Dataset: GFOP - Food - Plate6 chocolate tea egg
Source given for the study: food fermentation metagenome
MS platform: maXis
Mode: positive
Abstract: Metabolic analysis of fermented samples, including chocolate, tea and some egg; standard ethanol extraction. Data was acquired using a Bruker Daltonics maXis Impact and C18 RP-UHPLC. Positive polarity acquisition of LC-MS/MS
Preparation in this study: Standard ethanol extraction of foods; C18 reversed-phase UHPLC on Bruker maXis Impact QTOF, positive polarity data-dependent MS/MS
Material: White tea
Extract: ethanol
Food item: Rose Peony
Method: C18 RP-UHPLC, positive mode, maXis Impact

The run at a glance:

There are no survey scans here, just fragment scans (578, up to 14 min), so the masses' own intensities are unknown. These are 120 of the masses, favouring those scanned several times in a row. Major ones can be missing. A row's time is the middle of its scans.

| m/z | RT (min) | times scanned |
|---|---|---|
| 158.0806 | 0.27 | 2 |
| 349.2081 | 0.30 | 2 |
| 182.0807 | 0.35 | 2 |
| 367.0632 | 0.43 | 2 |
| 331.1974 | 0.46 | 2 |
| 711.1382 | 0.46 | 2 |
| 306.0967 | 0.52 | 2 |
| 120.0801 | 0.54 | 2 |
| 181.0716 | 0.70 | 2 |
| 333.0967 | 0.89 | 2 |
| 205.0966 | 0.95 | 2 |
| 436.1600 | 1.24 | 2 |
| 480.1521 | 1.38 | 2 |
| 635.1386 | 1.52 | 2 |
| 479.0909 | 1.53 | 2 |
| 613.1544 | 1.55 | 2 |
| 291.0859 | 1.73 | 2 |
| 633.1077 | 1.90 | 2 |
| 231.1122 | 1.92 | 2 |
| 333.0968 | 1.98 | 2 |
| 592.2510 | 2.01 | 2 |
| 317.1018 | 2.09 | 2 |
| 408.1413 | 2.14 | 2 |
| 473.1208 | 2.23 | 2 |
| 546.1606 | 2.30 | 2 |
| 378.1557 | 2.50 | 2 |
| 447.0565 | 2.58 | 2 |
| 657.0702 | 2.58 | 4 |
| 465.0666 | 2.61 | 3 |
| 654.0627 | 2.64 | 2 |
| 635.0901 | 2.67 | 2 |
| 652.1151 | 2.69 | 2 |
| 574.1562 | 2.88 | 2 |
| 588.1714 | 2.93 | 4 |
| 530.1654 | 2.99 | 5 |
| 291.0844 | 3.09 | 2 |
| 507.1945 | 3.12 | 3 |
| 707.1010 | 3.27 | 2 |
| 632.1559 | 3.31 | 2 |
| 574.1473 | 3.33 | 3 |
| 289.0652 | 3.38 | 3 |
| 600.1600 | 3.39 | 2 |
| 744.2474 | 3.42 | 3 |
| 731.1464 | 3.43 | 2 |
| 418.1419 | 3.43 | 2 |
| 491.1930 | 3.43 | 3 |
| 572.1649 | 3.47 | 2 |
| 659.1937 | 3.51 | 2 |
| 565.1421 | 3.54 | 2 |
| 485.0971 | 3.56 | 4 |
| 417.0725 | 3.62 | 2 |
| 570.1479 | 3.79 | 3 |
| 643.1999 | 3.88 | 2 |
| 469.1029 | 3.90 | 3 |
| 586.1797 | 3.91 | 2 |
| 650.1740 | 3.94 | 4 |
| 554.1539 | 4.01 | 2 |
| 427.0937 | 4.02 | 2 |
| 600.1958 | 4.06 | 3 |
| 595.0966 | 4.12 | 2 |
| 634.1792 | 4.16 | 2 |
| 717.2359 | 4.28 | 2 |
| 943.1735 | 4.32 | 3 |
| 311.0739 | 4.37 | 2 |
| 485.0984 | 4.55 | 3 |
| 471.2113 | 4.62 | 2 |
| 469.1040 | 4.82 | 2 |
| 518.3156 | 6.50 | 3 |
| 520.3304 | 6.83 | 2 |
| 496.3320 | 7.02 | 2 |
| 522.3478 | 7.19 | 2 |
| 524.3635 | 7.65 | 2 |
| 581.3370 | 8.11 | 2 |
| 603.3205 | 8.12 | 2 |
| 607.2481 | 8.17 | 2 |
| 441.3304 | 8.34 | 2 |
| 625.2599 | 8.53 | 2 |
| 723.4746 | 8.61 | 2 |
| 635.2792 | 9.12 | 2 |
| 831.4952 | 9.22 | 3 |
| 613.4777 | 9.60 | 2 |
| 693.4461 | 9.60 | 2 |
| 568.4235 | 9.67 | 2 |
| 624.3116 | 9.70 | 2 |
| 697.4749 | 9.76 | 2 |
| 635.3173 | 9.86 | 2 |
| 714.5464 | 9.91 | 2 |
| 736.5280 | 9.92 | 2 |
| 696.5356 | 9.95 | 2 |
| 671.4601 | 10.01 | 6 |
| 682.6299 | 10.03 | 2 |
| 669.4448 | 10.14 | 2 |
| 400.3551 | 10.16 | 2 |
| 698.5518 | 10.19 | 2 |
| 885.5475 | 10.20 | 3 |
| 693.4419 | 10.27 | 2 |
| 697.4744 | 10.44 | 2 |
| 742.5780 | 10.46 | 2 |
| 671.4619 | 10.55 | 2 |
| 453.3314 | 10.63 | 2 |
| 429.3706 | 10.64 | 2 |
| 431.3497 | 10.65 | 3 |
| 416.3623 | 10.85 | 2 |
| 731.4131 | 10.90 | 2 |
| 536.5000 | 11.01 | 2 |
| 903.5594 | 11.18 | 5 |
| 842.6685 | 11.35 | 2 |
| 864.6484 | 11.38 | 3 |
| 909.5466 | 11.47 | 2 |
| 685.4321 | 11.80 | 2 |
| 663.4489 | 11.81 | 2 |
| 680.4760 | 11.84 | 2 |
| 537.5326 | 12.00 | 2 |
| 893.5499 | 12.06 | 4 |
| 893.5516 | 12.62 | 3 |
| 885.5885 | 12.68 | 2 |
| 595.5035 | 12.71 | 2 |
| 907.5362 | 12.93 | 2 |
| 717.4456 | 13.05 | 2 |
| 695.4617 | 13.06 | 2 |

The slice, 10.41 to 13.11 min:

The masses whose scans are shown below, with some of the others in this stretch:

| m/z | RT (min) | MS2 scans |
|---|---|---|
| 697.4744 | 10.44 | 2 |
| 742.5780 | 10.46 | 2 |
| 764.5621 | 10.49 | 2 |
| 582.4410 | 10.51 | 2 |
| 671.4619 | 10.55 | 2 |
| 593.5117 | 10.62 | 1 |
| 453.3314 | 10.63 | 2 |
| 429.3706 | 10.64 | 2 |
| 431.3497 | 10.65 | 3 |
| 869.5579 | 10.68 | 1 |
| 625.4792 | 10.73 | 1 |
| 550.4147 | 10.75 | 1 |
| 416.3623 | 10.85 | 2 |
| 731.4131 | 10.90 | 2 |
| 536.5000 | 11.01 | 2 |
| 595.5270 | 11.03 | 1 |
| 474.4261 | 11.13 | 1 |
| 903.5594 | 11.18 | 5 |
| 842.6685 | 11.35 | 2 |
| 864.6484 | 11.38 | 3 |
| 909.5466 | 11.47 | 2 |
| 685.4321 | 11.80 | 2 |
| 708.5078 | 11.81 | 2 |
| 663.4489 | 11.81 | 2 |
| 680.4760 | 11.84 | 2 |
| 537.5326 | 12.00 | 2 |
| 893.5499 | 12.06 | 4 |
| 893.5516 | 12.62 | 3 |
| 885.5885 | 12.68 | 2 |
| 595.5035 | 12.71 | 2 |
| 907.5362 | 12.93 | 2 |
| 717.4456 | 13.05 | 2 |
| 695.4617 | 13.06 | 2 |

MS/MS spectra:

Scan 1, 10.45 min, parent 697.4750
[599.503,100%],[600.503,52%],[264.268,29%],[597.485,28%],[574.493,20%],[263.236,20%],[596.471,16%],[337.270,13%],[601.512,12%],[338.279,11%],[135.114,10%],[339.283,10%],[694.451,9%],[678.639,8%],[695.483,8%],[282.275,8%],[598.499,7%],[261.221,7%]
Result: C39H70O8P+; most likely C39H69O8P as [M+H]+. No structure assigned. (p = 0.74) Likely class: Glycerophospholipids.

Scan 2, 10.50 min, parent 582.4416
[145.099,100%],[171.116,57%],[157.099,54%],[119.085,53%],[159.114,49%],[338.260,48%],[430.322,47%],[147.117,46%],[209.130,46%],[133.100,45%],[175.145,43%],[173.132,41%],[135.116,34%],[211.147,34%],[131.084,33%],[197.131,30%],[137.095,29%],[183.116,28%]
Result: Low-mass fragments fit 173.132 C13H17+, 171.116 C13H15+, 135.116 C10H15+, 133.100 C10H13+, 119.085 C9H11+.

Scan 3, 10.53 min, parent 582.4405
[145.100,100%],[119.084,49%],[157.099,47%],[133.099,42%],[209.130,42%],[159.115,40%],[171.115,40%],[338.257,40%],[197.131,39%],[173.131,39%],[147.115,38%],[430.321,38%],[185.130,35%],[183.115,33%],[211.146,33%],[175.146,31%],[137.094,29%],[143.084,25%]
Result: Low-mass fragments fit 173.131 C13H17+, 171.115 C13H15+, 145.100 C11H13+.

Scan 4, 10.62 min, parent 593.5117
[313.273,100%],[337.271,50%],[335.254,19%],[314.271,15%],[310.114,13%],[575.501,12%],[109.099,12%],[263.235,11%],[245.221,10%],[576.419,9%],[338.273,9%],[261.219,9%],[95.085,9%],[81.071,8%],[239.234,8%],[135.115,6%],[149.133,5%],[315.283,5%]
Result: Best ion formula, uncertain: C37H69O5+.

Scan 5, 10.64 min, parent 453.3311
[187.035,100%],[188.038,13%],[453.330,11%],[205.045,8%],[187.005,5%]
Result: Best ion formula, uncertain: C28H46NaO3+. (p = 0.58).
Chance of each structure for C28H46O3 [M+Na]+:
  Cc1c(O)cc2c(c1C=O)OC(C)(CCCC(C)CCCC(C)CCCC(C)C)CC2, p=0.11
  Cc1cc(O)c(C=O)c2c1OC(C)(CCCC(C)CCCC(C)CCCC(C)C)CC2, p=0.10
  CC(=O)c1c(O)ccc2c1OC(C)(CCCC(C)CCCC(C)CCCC(C)C)CC2, p=0.06
  CC(=O)c1cc2c(cc1O)OC(C)(CCCC(C)CCCC(C)CCCC(C)C)CC2, p=0.04
  other, p=0.69

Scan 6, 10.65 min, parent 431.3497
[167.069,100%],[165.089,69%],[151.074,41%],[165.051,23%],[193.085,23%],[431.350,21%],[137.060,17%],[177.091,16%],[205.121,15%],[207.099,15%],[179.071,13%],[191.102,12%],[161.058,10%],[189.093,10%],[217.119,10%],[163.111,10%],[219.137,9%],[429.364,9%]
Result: Best ion formula, uncertain: C28H47O3+. (p = 0.72).
Chance of each structure for C28H46O3 [M+H]+:
  CC1=C(C)C2=C(CCC(C)(CCCC(C)CCCC(C)CCCC(C)C)O2)C(=O)C1=O, p=0.11
  CC(=CCC1=C(O)C(C)=C(C)C(=O)C1=O)CCCC(C)CCCC(C)CCCC(C)C, p=0.06
  Cc1c(O)cc2c(c1C)OC(C)(CCCC(C)CCCC(C)CCCC(C)C)CC2=O, p=0.05
  Cc1c(O)cc2c(c1C=O)OC(C)(CCCC(C)CCCC(C)CCCC(C)C)CC2, p=0.03
  other, p=0.75

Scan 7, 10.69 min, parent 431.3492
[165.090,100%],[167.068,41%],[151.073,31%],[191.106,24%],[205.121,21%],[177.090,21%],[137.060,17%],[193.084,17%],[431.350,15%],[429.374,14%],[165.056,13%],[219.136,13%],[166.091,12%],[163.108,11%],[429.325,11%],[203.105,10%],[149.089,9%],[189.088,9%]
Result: Best ion formula, uncertain: C28H47O3+. This scan alone may not settle the call. (p = 0.70).
Chance of each structure for C28H46O3 [M+H]+:
  CC1=C(C)C2=C(CCC(C)(CCCC(C)CCCC(C)CCCC(C)C)O2)C(=O)C1=O, p=0.07
  CC(=CCC1=C(O)C(C)=C(C)C(=O)C1=O)CCCC(C)CCCC(C)CCCC(C)C, p=0.04
  Cc1c(O)cc2c(c1C)OC(C)(CCCC(C)CCCC(C)CCCC(C)C)CC2=O, p=0.03
  other, p=0.86

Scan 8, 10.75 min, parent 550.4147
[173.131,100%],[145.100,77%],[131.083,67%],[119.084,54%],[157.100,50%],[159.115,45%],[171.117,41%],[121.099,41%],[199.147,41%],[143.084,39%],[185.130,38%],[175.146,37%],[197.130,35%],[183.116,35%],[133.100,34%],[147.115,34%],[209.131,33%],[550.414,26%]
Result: Low-mass fragments fit 171.117 C13H15+, 157.100 C12H13+, 145.100 C11H13+, 143.084 C11H11+, 133.100 C10H13+.

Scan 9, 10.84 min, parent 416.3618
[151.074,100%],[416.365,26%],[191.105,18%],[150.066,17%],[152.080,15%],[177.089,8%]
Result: Formula candidates: C26H46N3O+ 0.56. Top candidate: [M+H]+ of C26H45N3O.

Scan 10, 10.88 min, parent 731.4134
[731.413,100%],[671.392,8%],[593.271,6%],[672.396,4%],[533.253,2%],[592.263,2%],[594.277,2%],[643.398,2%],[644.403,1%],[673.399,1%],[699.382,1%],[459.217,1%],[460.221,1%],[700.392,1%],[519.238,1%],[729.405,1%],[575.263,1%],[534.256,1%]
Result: Precursor loses CH4O to 699.382, C2H4O2 to 671.392.

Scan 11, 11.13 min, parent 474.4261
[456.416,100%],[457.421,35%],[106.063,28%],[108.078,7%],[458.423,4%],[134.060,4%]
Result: Formula candidates: C29H57NNaO2+ 0.09. Precursor loses H2O to 456.416.

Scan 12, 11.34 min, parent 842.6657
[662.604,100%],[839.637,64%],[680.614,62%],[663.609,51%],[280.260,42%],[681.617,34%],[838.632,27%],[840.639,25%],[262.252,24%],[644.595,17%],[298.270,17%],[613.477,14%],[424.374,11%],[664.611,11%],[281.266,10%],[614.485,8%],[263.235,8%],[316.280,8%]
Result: Assigned product ions: 681.617 C46H81O3+, 680.614 C42H82NO5+, 662.604 C42H80NO4+, 644.595 C42H78NO3+, 280.260 C18H34NO+, 262.252 C18H32N+. Tentatively the lipid HexCer 42:2;O4 (C48H91NO10, [M+H]+). (p = 0.62)

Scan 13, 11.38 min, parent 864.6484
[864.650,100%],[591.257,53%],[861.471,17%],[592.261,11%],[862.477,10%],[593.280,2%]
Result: Appears at about the same time as scan 12, and together they fit one molecule, C48H91NO10, as [M+H]+ there and [M+Na]+ here. The ion is then C48H91NNaO10+.

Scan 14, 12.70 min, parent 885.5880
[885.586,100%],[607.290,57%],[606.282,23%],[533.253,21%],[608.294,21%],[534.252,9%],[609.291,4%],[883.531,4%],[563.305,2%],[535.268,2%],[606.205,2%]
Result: C56H77N4O5+; most likely C56H76N4O5 as [M+H]+. No structure assigned. (p = 0.74).
Chance of each structure for C56H76N4O5 [M+H]+:
  C=CC1=C(C)C2=NC1=CC1=NC(=CC3=C(C)C4=C(O)C(CC(=O)OC)C(=C5NC(=C2)C(C)C5CCC(=O)OCC=C(C)CCCC(C)CCCC(C)CCCC(C)C)C4=N3)C(CC)=C1C, p=0.50
  other, p=0.50

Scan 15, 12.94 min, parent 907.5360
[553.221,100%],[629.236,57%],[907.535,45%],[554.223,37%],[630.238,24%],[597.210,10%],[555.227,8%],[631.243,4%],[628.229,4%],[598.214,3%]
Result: Best ion formula, uncertain: C55H72N4NaO6+. (p = 0.51).
Chance of each structure for C55H72N4O6 [M+Na]+:
  Pheophytin-b, C=Cc1c(C)c2cc3nc(c4c5[nH]c(cc6nc(cc1[nH]2)C(C=O)=C6CC)c(C)c5C(=O)C4C(=O)OC)C(CCC(=O)OCC=C(C)CCCC(C)CCCC(C)CCCC(C)C)C3C, p=0.12
  other, p=0.88

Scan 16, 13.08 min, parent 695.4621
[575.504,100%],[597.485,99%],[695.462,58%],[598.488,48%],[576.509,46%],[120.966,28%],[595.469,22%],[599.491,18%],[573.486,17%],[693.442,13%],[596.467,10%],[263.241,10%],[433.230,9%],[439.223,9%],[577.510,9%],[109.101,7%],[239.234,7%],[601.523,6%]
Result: Ion formula C37H69NaO8P+; adduct and structure open. (p = 0.98) Likely class: Glycerophospholipids.

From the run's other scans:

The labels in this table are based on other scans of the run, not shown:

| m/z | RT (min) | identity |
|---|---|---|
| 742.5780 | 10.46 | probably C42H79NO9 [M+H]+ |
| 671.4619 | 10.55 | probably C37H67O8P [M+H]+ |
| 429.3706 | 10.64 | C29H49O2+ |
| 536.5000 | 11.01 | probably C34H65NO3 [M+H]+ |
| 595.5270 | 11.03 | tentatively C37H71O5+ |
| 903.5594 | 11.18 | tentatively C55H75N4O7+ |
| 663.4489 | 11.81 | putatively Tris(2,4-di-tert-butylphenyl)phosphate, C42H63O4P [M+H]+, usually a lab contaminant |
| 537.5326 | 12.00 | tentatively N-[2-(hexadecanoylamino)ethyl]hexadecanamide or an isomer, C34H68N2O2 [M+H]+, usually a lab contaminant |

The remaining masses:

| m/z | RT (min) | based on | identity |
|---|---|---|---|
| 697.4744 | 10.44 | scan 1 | probably C39H69O8P [M+H]+ |
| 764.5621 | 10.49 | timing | probably [M+Na]+ of the molecule that gives 742.5780 (C42H79NO9) |
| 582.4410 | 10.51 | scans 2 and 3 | unknown |
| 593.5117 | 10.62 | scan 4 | tentatively C37H69O5+ |
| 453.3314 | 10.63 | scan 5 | tentatively C28H46NaO3+ |
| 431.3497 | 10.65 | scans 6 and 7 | tentatively C28H47O3+ |
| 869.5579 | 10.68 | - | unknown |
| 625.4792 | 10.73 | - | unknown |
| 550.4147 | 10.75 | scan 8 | unknown |
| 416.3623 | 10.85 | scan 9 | unknown |
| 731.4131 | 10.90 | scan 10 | unknown |
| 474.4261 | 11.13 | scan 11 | unknown |
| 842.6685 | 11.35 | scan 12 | tentatively HexCer 42:2;O4, C48H91NO10 [M+H]+ |
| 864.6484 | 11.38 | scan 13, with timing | probably [M+Na]+ of the molecule that gives 842.6685 (tentatively HexCer 42:2;O4) |
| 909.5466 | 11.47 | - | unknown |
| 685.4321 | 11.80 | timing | probably [M+Na]+ of the molecule that gives 663.4489 (putatively Tris(2,4-di-tert-butylphenyl)phosphate), usually a lab contaminant |
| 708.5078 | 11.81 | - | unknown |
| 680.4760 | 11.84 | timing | probably [M+NH4]+ of the molecule that gives 663.4489 (putatively Tris(2,4-di-tert-butylphenyl)phosphate), usually a lab contaminant |
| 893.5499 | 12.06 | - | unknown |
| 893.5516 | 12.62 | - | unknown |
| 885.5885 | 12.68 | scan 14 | probably C56H76N4O5 [M+H]+ |
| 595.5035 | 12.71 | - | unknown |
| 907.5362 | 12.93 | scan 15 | tentatively C55H72N4NaO6+ |
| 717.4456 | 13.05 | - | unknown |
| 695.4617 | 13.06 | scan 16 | C37H69NaO8P+ |

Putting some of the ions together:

- At 10.46 min, 2 masses probably come from one molecule, C42H79NO9: 742.5780 [M+H]+ and 764.5621 [M+Na]+.
- At 11.35 min, 2 masses probably come from one molecule, tentatively HexCer 42:2;O4 (C48H91NO10): 842.6685 [M+H]+ and 864.6484 [M+Na]+.
- At 11.81 min, 3 masses probably come from one molecule, putatively Tris(2,4-di-tert-butylphenyl)phosphate (C42H63O4P), usually a lab contaminant: 663.4489 [M+H]+, 685.4321 [M+Na]+ and 680.4760 [M+NH4]+.